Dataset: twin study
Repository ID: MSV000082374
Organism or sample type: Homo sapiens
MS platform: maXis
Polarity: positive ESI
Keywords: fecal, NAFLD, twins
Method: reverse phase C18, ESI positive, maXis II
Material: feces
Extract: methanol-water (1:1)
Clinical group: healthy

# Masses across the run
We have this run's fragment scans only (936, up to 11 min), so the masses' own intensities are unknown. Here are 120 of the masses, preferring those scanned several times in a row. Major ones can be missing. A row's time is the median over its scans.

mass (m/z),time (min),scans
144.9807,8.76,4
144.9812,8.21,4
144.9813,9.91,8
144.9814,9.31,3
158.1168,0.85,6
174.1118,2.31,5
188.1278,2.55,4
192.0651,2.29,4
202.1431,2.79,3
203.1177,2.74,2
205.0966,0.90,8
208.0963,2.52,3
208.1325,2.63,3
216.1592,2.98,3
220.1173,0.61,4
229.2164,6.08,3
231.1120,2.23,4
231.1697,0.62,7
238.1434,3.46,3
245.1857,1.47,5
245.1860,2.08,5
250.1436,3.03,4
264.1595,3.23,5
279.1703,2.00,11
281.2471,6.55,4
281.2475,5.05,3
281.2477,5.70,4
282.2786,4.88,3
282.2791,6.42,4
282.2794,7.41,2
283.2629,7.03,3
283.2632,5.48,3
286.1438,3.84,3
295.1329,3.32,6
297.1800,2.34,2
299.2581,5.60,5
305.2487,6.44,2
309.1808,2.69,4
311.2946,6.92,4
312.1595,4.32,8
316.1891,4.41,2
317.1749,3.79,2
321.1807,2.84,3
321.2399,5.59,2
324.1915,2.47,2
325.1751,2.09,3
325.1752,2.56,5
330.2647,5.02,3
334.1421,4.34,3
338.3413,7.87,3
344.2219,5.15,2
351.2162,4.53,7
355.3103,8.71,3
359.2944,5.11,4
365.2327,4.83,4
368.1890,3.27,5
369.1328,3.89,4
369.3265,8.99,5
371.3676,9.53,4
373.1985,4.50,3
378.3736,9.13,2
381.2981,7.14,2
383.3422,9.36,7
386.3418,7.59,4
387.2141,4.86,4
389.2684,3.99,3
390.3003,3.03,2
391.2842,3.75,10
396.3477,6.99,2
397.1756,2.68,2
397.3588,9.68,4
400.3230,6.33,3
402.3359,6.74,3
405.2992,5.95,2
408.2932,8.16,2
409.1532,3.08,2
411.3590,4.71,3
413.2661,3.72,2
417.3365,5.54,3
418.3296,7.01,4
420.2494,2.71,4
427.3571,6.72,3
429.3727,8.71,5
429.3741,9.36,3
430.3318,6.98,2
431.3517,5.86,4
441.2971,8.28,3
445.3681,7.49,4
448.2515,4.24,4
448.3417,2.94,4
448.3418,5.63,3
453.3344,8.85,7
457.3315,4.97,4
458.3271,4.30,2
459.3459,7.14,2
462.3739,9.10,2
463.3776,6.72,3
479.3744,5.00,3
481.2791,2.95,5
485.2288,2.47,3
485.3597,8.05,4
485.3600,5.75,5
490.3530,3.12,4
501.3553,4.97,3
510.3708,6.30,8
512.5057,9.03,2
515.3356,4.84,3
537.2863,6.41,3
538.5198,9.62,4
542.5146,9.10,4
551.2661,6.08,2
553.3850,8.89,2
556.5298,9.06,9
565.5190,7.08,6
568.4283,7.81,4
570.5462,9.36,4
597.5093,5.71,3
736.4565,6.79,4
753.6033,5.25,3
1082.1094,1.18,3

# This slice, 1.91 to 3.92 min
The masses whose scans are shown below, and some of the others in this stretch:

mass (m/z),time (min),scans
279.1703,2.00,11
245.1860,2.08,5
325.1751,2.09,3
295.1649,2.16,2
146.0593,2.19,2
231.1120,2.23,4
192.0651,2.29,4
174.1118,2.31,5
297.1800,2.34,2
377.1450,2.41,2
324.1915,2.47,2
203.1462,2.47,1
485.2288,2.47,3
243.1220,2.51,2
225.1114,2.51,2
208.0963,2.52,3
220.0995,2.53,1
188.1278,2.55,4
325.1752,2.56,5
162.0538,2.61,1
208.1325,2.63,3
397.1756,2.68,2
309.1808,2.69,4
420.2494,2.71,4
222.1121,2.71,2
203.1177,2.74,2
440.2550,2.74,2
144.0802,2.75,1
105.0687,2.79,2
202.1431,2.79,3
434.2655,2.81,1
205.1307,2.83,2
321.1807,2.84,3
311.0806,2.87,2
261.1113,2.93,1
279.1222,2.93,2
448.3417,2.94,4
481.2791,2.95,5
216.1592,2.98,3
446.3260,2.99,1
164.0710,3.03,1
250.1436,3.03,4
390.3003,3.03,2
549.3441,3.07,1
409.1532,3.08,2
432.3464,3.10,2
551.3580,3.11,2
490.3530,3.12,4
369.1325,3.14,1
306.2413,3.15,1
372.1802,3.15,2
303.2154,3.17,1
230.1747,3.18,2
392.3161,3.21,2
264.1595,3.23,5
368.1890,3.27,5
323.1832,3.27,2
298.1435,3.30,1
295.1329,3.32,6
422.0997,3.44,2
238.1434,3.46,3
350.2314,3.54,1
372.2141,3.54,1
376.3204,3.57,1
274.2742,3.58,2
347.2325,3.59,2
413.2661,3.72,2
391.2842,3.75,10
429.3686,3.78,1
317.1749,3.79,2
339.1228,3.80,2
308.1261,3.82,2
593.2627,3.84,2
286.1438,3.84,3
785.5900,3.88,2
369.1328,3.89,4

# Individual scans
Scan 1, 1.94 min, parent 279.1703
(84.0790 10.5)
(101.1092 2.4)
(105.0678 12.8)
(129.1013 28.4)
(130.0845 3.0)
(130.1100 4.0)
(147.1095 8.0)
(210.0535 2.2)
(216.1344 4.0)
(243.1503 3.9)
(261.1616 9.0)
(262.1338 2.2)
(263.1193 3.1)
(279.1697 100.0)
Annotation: Ion formula probably C15H23N2O3+. A better scan would help confirm this.

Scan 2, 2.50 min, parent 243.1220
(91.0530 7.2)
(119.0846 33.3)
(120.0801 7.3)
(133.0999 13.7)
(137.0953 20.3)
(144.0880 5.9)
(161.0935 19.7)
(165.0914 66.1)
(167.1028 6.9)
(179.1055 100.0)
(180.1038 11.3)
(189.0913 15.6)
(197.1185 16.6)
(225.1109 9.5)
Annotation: C12H19O5+; most likely C12H18O5 as [M+H]+. No structure assigned. Confidence 0.92.
Possible structures for C12H18O5 [M+H]+ (probability):
- 10% O=C(O)CCC12CCCCC1(O)OC(=O)CC2
- 9% O=C(O)CCC1(CCC(=O)O)CCCCC1=O
- 7% O=C(O)CCCCC1C(=O)CCC1CC(=O)O (in silico)
- 5% CC1CCC(CC(=O)O)C(CCC(=O)O)C1=O
- 4% 3-[3-(2-carboxyethyl)-2-oxocyclohexyl]propanoic acid, O=C(O)CCC1CCCC(CCC(=O)O)C1=O
- 65% not listed
Assigned peaks:
- 91.0530 = C7H7+
- 119.0846 = C9H11+
- 133.0999 = C10H13+
- 137.0953 = C9H13O+
- 165.0914 = C10H13O2+ (loss of C2H6O3)
- 179.1055 = C11H15O2+ (loss of CH2O2 + H2O)
- 189.0913 = C12H13O2+ (loss of 3 H2O)
- 225.1109 = C12H17O4+ (loss of H2O)

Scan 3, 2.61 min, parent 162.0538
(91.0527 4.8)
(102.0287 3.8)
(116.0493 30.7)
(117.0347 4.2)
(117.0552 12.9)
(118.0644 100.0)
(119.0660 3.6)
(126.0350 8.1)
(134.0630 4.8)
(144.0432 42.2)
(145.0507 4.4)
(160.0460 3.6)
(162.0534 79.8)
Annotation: [M+H]+ of Indole-3-carboxylic acid (C9H7NO2); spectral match. O=C(O)c1c[nH]c2ccccc12.
Assigned peaks:
- 116.0493 = C8H6N+ (loss of CH2O2)
- 118.0644 = C8H8N+ (loss of CO2)
- 144.0432 = C9H6NO+ (loss of H2O)

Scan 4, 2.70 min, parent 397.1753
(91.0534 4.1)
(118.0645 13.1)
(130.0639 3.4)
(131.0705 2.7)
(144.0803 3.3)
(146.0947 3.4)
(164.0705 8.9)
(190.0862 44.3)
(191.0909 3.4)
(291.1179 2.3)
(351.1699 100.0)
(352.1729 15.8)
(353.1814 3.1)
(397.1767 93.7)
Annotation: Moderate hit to Benazeprilat, O=C(O)CN1C(=O)C(NC(CCc2ccccc2)C(=O)O)CCc2ccccc21; C22H24N2O5 as [M+H]+. The formula is firmer than the structure.
Assigned peaks:
- 91.0534 = C7H7+
- 118.0645 = C8H8N+
- 130.0639 = C9H8N+
- 131.0705 = C6H11O3+
- 144.0803 = C10H10N+
- 164.0705 = C9H10NO2+
- 190.0862 = C11H12NO2+
- 351.1699 = C21H23N2O3+ (loss of CH2O2)
- 397.1767 = C22H25N2O5+ (precursor)

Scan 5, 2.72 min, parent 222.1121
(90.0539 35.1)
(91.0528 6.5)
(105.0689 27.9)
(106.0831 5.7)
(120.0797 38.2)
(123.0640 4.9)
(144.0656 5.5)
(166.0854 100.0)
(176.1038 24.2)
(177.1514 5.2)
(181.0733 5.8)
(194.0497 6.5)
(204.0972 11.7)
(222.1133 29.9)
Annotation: C12H16NO3+; most likely C12H15NO3 as [M+H]+. No structure assigned. Confidence 0.96.
Assigned peaks:
- 90.0539 = C3H8NO2+
- 91.0528 = C7H7+
- 105.0689 = C8H9+
- 120.0797 = C8H10N+
- 144.0656 = C6H10NO3+ (loss of C6H6)
- 166.0854 = C9H12NO2+ (loss of C3H4O)
- 222.1133 = C12H16NO3+ (precursor)

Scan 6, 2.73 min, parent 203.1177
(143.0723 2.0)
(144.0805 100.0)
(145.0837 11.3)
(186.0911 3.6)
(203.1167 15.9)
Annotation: [M+H]+ of C12H14N2O: N-Acetyltryptamine, CC(=O)NCCc1c[nH]c2ccccc12. Confidence 0.92.
Possible structures for C12H14N2O [M+H]+ (probability):
- 92% N-Acetyltryptamine, CC(=O)NCCc1c[nH]c2ccccc12
- 8% not listed
Assigned peaks:
- 144.0805 = C10H10N+ from *CCc1c[nH]c2ccccc12
- 203.1167 = C12H15N2O+ (precursor)

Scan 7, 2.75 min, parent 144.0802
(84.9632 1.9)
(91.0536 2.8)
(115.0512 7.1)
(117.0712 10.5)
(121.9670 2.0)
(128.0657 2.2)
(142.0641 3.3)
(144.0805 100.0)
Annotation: Composition C10H10N+; not identified further. May be an in-source fragment.

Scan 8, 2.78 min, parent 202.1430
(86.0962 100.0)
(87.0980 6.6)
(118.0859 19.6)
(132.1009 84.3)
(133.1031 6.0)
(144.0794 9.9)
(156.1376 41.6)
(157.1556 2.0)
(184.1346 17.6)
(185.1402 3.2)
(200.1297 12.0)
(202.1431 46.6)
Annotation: C10H20NO3+; most likely C10H19NO3 as [M+H]+. No structure assigned. Confidence 0.95.
Assigned peaks:
- 86.0962 = C5H12N+
- 118.0859 = C5H12NO2+ (loss of C5H8O)
- 132.1009 = C6H14NO2+ (loss of C4H6O)
- 156.1376 = C9H18NO+ (loss of CH2O2)
- 202.1431 = C10H20NO3+ (precursor)

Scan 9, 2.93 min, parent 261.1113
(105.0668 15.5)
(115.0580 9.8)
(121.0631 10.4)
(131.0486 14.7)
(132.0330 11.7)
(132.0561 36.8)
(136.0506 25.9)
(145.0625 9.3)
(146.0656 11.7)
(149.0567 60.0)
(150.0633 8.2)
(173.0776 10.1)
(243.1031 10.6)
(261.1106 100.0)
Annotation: C15H17O4+; most likely C15H16O4 as [M+H]+. No structure assigned.

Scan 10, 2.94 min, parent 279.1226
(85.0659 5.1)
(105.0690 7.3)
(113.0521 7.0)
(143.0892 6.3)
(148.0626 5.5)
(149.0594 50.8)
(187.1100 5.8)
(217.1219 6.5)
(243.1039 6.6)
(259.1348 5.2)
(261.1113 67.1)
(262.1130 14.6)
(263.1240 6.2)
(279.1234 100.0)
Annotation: Composition C15H19O5+; not identified further. Confidence 0.99.
Assigned peaks:
- 105.0690 = C8H9+
- 149.0594 = C9H9O2+
- 187.1100 = C13H15O+ (loss of C2H4O4)
- 217.1219 = C14H17O2+ (loss of CH2O3)
- 261.1113 = C15H17O4+ (loss of H2O)
- 279.1234 = C15H19O5+ (precursor)

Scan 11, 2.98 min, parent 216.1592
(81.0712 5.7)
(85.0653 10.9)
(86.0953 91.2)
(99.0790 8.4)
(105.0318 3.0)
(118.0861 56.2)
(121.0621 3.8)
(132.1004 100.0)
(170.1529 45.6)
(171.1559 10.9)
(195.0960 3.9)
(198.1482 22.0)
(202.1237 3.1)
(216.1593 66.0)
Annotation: C11H22NO3+; most likely C11H21NO3 as [M+H]+. No structure assigned. Confidence 0.99.
Assigned peaks:
- 85.0653 = C5H9O+
- 86.0953 = C5H12N+
- 99.0790 = C6H11O+
- 118.0861 = C5H12NO2+ (loss of C6H10O)
- 132.1004 = C6H14NO2+ (loss of C5H8O)
- 170.1529 = C10H20NO+ (loss of CH2O2)
- 198.1482 = C11H20NO2+ (loss of H2O)
- 216.1593 = C11H22NO3+ (precursor)

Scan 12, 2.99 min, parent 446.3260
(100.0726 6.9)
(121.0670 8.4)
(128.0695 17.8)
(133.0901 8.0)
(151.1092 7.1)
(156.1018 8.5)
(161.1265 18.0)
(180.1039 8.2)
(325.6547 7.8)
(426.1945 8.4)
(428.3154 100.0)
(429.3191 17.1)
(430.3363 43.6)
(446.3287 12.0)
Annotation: Composition C27H44NO4+; not identified further. Confidence 0.93.
Assigned peaks:
- 128.0695 = C6H10NO2+
- 156.1018 = C8H14NO2+
- 428.3154 = C27H42NO3+ (loss of H2O)
- 446.3287 = C27H44NO4+ (precursor)

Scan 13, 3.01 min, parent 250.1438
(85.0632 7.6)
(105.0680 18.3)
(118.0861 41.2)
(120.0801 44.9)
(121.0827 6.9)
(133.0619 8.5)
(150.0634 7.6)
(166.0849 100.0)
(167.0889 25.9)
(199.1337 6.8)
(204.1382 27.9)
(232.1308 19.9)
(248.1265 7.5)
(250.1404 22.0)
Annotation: Composition C14H20NO3+; not identified further. Confidence 1.00.
Assigned peaks:
- 118.0861 = C5H12NO2+
- 120.0801 = C8H10N+
- 166.0849 = C9H12NO2+ (loss of C5H8O)
- 204.1382 = C13H18NO+ (loss of CH2O2)
- 232.1308 = C14H18NO2+ (loss of H2O)
- 250.1404 = C14H20NO3+ (precursor)

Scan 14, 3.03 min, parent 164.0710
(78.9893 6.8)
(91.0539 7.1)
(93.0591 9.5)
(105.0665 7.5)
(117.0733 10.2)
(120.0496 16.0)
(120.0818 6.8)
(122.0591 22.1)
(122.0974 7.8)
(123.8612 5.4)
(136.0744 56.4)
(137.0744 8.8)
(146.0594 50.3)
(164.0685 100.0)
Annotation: Formula candidates: C9H10NO2+, score 0.93. The first would be C9H9NO2 as [M+H]+. Assuming C9H10NO2+: peaks explained: 146.0594 C9H8NO+, 136.0744 C8H10NO+, 122.0591 C7H8NO+, 91.0539 C7H7+. Mass differences fit H2O to 146.0594, C2H2O to 122.0591, CO2 to 120.0818.

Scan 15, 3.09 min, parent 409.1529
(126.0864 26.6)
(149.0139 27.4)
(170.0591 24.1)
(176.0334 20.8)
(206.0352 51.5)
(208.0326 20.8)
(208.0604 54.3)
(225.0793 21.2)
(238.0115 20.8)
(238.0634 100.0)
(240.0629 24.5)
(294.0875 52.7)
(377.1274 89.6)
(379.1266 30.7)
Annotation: Likely amlodipine, CCOC(=O)C1=C(COCCN)NC(C)=C(C(=O)OC)C1c1ccccc1Cl (C20H25ClN2O5, [M+H]+). Confidence 0.81.
Possible structures for C20H25ClN2O5 [M+H]+ (probability):
- 81% amlodipine, CCOC(=O)C1=C(COCCN)NC(C)=C(C(=O)OC)C1c1ccccc1Cl
- 5% CCOC(=O)C1C(c2ccccc2Cl)C(C(=O)OC)=C(C)NC12COCCN2
- 14% not listed
Assigned peaks:
- 149.0139 = C9H6Cl+
- 170.0591 = C11H8NO+
- 176.0334 = C9H6NO3+
- 206.0352 = C11H9ClNO+
- 208.0604 = C10H10NO4+
- 225.0793 = C11H14ClN2O+
- 238.0115 = C10H7ClN2O3+•
- 238.0634 = C12H13ClNO2+
- 240.0629 = C8H15ClNO5+
- 294.0875 = C15H17ClNO3+
- 377.1274 = C19H22ClN2O4+ (loss of CH4O)

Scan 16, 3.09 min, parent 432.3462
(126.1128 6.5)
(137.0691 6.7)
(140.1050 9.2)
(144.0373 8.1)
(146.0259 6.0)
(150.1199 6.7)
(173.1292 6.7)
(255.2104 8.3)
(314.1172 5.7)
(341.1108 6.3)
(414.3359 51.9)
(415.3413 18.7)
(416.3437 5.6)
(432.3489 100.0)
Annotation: Composition C27H46NO3+; not identified further. Confidence 0.97.
Assigned peaks:
- 255.2104 = C19H27+
- 414.3359 = C27H44NO2+ (loss of H2O)
- 432.3489 = C27H46NO3+ (precursor)

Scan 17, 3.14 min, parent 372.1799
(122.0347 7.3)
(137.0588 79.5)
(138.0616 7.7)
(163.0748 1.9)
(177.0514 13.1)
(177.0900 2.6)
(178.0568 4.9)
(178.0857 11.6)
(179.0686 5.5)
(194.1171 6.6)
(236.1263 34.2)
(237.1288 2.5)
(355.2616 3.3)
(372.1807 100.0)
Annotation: Composition C21H26NO5+; not identified further. Confidence 0.92.
Assigned peaks:
- 137.0588 = C8H9O2+
- 178.0857 = C10H12NO2+
- 179.0686 = C10H11O3+
- 194.1171 = C11H16NO2+
- 236.1263 = C13H18NO3+
- 372.1807 = C21H26NO5+ (precursor)

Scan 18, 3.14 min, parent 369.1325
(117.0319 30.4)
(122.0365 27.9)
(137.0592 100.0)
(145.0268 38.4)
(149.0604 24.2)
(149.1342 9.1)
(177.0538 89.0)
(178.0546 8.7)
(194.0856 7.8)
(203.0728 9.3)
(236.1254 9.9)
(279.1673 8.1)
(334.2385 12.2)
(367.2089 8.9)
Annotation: [M+H]+ of C21H20O6; a weak lead is curcumin, COc1cc(C=CC(=O)CC(=O)C=Cc2ccc(O)c(OC)c2)ccc1O or something close to it. Confidence 0.58.
Assigned peaks:
- 122.0365 = C7H6O2+•
- 137.0592 = C8H9O2+
- 145.0268 = C9H5O2+
- 177.0538 = C10H9O3+

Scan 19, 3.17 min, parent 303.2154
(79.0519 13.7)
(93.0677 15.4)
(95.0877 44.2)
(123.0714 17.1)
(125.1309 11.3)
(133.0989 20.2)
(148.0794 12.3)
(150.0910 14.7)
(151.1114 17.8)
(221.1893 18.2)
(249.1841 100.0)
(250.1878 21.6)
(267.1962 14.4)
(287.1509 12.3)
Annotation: Ion formula probably C16H31O5+. Much of the strong signal is not assigned to this ion.

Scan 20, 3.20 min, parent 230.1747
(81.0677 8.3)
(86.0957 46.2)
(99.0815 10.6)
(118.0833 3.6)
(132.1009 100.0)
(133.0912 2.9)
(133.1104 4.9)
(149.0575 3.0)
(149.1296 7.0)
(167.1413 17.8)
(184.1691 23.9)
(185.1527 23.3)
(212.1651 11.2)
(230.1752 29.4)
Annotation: C12H24NO3+; most likely C12H23NO3 as [M+H]+. No structure assigned. Confidence 0.94.
Assigned peaks:
- 86.0957 = C5H12N+
- 132.1009 = C6H14NO2+ (loss of C6H10O)
- 167.1413 = C11H19O+ (loss of CH5NO2)
- 184.1691 = C11H22NO+ (loss of CH2O2)
- 185.1527 = C11H21O2+ (loss of CH3NO)
- 212.1651 = C12H22NO2+ (loss of H2O)
- 230.1752 = C12H24NO3+ (precursor)

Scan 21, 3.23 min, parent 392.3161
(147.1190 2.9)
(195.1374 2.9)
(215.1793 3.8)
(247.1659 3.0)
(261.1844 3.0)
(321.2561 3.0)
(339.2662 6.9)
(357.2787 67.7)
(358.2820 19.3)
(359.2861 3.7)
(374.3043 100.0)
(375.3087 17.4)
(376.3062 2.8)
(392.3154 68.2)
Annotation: C24H42NO3+; most likely C24H41NO3 as [M+H]+. No structure assigned. Confidence 0.98.
Possible structures for C24H41NO3 [M+H]+ (probability):
- 6% CC(CCC(=O)O)C1CCC2C3CCC4CC(N)CCC4(C)C3CC(O)C12C
- 5% CC(CCC(=O)O)C1CCC2C3C(O)CC4CC(N)CCC4(C)C3CCC12C
- 89% not listed
Assigned peaks:
- 339.2662 = C24H35O+ (loss of 2 H2O + NH3)
- 357.2787 = C24H37O2+ (loss of H2O + NH3)
- 374.3043 = C24H40NO2+ (loss of H2O)
- 392.3154 = C24H42NO3+ (precursor)

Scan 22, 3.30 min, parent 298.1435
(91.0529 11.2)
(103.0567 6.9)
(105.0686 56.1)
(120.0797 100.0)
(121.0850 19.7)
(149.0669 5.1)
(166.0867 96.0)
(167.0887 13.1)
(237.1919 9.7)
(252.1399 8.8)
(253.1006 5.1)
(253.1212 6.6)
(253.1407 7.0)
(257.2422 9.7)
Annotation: C18H20NO3+; most likely C18H19NO3 as [M+H]+. No structure assigned. Confidence 0.93.
Assigned peaks:
- 91.0529 = C7H7+
- 105.0686 = C8H9+
- 120.0797 = C8H10N+
- 166.0867 = C9H12NO2+
- 253.1212 = C17H17O2+ (loss of CH3NO)

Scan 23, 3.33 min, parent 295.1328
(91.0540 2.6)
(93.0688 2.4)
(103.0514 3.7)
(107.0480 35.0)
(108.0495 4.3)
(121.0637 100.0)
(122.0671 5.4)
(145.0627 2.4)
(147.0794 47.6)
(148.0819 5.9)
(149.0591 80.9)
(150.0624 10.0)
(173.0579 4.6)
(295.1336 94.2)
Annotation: C19H19O3+; most likely C19H18O3 as [M+H]+. No structure assigned. Confidence 0.72.
Assigned peaks:
- 107.0480 = C7H7O+
- 121.0637 = C8H9O+
- 147.0794 = C10H11O+
- 149.0591 = C9H9O2+
- 173.0579 = C11H9O2+
- 295.1336 = C19H19O3+ (precursor)

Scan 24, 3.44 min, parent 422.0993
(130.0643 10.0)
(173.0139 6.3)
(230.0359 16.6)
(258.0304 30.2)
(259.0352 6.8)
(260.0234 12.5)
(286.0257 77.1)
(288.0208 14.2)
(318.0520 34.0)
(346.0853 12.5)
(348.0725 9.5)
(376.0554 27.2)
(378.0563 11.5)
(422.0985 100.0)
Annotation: [M+H]+ of C20H20ClNO7: O-Des[2-aminoethyl]-O-carboxymethyl dehydroamlodipine, CCOC(=O)c1c(COCC(=O)O)nc(C)c(C(=O)OC)c1-c1ccccc1Cl. Confidence 0.94.
Possible structures for C20H20ClNO7 [M+H]+ (probability):
- 94% O-Des[2-aminoethyl]-O-carboxymethyl dehydroamlodipine, CCOC(=O)c1c(COCC(=O)O)nc(C)c(C(=O)OC)c1-c1ccccc1Cl
- 6% not listed
Assigned peaks:
- 130.0643 = C9H8N+
- 173.0139 = C11H6Cl+
- 230.0359 = C13H9ClNO+
- 258.0304 = C14H9ClNO2+
- 286.0257 = C15H9ClNO3+
- 318.0520 = C16H13ClNO4+
- 348.0725 = C18H17ClO5+•
- 376.0554 = C18H15ClNO6+ (loss of C2H6O)
- 422.0985 = C20H21ClNO7+ (precursor)

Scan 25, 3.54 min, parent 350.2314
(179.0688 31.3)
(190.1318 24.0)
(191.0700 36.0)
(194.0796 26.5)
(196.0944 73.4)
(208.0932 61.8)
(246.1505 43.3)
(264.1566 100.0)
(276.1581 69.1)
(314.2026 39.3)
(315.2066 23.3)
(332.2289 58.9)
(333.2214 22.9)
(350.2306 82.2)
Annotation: Ion formula probably C20H32NO4+. Much of the strong signal is not assigned to this ion.

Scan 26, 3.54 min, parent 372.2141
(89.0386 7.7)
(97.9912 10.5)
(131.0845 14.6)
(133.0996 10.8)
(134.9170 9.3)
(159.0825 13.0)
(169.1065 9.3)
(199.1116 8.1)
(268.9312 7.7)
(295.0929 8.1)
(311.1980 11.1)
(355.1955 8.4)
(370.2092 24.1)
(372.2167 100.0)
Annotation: Low-mass fragments fit 131.0845 C10H11+, 89.0386 C7H5+.

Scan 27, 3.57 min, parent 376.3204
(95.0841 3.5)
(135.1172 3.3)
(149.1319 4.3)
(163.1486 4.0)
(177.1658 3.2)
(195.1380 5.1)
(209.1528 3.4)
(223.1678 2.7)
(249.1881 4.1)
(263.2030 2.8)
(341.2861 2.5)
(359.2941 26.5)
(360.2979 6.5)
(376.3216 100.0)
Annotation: Composition C24H42NO2+; not identified further. Confidence 1.00. Class: Steroids and steroid derivatives.
Assigned peaks:
- 95.0841 = C7H11+
- 135.1172 = C10H15+
- 149.1319 = C11H17+
- 163.1486 = C12H19+
- 195.1380 = C12H19O2+
- 209.1528 = C13H21O2+
- 223.1678 = C14H23O2+
- 359.2941 = C24H39O2+ (loss of NH3)
- 376.3216 = C24H42NO2+ (precursor)

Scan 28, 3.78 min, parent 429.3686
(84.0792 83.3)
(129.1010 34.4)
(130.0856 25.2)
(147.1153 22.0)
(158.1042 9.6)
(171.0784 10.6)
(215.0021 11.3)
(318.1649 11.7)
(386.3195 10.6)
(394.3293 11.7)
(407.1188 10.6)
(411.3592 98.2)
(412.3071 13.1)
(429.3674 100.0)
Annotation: Composition C24H49N2O4+; not identified further. Confidence 0.98.
Assigned peaks:
- 129.1010 = C6H13N2O+
- 130.0856 = C6H12NO2+
- 147.1153 = C11H15+
- 394.3293 = C24H44NO3+ (loss of H2O + NH3)
- 411.3592 = C24H47N2O3+ (loss of H2O)
- 429.3674 = C24H49N2O4+ (precursor)

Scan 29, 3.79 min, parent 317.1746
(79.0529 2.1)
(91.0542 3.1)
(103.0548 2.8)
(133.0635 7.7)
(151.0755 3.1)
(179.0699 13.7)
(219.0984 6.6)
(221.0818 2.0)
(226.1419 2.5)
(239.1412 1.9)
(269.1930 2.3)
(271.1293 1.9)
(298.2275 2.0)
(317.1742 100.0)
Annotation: Composition C19H25O4+; not identified further. Confidence 0.92.
Assigned peaks:
- 79.0529 = C6H7+
- 91.0542 = C7H7+
- 103.0548 = C8H7+
- 133.0635 = C9H9O+
- 151.0755 = C9H11O2+
- 179.0699 = C10H11O3+
- 239.1412 = C17H19O+ (loss of C2H6O3)
- 317.1742 = C19H25O4+ (precursor)

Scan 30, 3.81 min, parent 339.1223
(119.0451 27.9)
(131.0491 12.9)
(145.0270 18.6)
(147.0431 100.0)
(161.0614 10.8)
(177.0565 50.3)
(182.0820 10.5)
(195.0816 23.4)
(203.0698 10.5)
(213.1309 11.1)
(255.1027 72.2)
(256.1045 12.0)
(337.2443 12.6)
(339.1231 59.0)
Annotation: [M+H]+ of C20H18O5; a weak lead is Demethoxycurcumin, COc1cc(C=CC(=O)CC(=O)C=Cc2ccc(O)cc2)ccc1O or something close to it.

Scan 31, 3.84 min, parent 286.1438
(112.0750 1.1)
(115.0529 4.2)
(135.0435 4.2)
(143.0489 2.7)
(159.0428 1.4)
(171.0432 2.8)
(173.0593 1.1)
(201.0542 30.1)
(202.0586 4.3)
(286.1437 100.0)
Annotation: Neutral formula C17H19NO3 ([M+H]+); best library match Piperine, SMILES C(=O)(C=CC=Cc1ccc2c(c1)OCO2)N1CCCCC1.
Assigned peaks:
- 115.0529 = C9H7+
- 135.0435 = C8H7O2+
- 143.0489 = C10H7O+
- 159.0428 = C10H7O2+
- 171.0432 = C11H7O2+
- 173.0593 = C11H9O2+ from *C=CC=Cc1ccc2c(c1)OCO2
- 201.0542 = C12H9O3+ from *C(=O)C=CC=Cc1ccc2c(c1)OCO2
- 286.1437 = C17H20NO3+ (precursor)

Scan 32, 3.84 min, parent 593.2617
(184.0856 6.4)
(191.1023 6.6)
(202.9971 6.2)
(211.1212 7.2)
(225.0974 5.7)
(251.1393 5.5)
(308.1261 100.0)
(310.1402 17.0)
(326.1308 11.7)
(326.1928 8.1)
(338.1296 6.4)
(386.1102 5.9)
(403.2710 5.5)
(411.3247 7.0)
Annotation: Appears at about the same time as scan 31, and together they fit one molecule, C17H19NO3, as [M+H]+ there and [2M+Na]+ here. That would make the ion C34H38N2NaO6+.
Assigned peaks:
- 310.1402 = C17H21NNaO3+
- 326.1308 = C23H18O2+•

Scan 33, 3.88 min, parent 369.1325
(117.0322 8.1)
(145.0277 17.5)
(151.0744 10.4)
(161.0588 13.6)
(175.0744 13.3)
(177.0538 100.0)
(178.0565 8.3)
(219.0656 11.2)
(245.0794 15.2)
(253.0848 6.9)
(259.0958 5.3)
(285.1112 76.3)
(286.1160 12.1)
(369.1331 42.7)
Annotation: [M+H]+, C21H20O6, COc1cc(C=CC(=O)CC(=O)C=Cc2ccc(O)c(OC)c2)ccc1O, curcumin [level 2] Could also be COc1cc(C=CC(=O)C=C(O)C=Cc2ccc(O)c(OC)c2)ccc1O.
Assigned peaks:
- 145.0277 = C9H5O2+
- 151.0744 = C9H11O2+
- 161.0588 = C10H9O2+
- 175.0744 = C11H11O2+
- 177.0538 = C10H9O3+
- 219.0656 = C12H11O4+
- 245.0794 = C14H13O4+
- 253.0848 = C16H13O3+
- 259.0958 = C15H15O4+
- 285.1112 = C17H17O4+ (loss of C4H4O2)
- 369.1331 = C21H21O6+ (precursor)

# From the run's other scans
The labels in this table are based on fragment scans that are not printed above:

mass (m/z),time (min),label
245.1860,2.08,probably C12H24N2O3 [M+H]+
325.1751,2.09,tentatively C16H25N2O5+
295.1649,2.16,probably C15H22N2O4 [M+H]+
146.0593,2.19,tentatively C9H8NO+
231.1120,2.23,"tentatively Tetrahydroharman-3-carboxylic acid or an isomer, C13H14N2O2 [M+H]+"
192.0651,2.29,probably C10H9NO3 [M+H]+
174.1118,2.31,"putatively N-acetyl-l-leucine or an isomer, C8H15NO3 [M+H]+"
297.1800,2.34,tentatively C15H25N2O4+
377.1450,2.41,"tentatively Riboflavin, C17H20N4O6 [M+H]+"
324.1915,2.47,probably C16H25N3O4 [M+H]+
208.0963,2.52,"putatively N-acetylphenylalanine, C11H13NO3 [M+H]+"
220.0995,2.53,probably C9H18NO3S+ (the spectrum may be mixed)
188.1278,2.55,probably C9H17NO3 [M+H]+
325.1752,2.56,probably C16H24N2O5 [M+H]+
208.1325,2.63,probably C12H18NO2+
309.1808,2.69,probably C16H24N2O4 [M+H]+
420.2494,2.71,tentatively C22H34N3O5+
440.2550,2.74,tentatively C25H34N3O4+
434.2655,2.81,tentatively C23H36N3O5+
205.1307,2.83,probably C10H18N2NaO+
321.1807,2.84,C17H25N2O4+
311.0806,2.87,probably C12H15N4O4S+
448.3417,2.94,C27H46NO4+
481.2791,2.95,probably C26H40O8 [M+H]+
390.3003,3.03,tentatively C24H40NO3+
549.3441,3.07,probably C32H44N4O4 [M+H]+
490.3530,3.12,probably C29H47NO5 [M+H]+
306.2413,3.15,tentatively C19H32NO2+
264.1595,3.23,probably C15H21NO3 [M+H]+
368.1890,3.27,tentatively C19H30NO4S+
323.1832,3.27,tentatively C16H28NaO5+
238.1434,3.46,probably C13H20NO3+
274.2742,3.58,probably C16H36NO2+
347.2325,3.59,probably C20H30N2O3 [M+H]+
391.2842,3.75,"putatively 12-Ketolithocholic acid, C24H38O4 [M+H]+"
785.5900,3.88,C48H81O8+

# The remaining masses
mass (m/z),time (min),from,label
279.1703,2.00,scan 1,tentatively C15H23N2O3+
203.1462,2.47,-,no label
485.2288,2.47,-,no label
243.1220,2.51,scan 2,probably C12H18O5 [M+H]+
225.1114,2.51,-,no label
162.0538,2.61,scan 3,"putatively Indole-3-carboxylic acid, C9H7NO2 [M+H]+"
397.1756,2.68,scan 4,"tentatively Benazeprilat or an isomer, C22H24N2O5 [M+H]+"
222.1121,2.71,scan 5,probably C12H15NO3 [M+H]+
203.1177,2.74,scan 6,"N-Acetyltryptamine, C12H14N2O [M+H]+"
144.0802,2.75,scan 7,probably C10H10N+
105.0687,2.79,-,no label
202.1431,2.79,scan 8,probably C10H19NO3 [M+H]+
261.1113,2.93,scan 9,probably C15H16O4 [M+H]+
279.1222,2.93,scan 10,C15H19O5+
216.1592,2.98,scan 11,probably C11H21NO3 [M+H]+
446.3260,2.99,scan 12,C27H44NO4+
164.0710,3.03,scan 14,no label
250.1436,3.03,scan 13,C14H20NO3+
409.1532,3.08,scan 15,"likely amlodipine, C20H25ClN2O5 [M+H]+"
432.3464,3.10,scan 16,C27H46NO3+
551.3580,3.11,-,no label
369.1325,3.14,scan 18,"tentatively curcumin or an isomer, C21H20O6 [M+H]+"
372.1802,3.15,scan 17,C21H26NO5+
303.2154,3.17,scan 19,tentatively C16H31O5+ (the spectrum may be mixed)
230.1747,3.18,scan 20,probably C12H23NO3 [M+H]+
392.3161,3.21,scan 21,probably C24H41NO3 [M+H]+
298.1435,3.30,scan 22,probably C18H19NO3 [M+H]+
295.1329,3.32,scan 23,probably C19H18O3 [M+H]+
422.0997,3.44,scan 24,"O-Des[2-aminoethyl]-O-carboxymethyl dehydroamlodipine, C20H20ClNO7 [M+H]+"
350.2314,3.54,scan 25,tentatively C20H32NO4+ (the spectrum may be mixed)
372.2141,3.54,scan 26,no label
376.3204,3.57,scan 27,C24H42NO2+
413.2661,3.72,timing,probably [M+Na]+ of the molecule that gives 391.2842 (putatively 12-Ketolithocholic acid)
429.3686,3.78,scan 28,C24H49N2O4+
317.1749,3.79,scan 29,C19H25O4+
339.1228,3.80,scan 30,"tentatively Demethoxycurcumin or an isomer, C20H18O5 [M+H]+"
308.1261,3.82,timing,probably [M+Na]+ of the molecule that gives 286.1438 (putatively Piperine)
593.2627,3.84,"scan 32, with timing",probably [2M+Na]+ of the molecule that gives 286.1438 (putatively Piperine)
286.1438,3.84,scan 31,"putatively Piperine, C17H19NO3 [M+H]+"
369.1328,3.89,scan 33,"putatively curcumin or an isomer, C21H20O6 [M+H]+"

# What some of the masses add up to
- At 3.75 min, 2 masses probably come from one molecule, putatively 12-Ketolithocholic acid (C24H38O4): 391.2842 [M+H]+ and 413.2661 [M+Na]+.
- At 3.84 min, 3 masses probably come from one molecule, putatively Piperine (C17H19NO3): 286.1438 [M+H]+, 308.1261 [M+Na]+ and 593.2627 [2M+Na]+.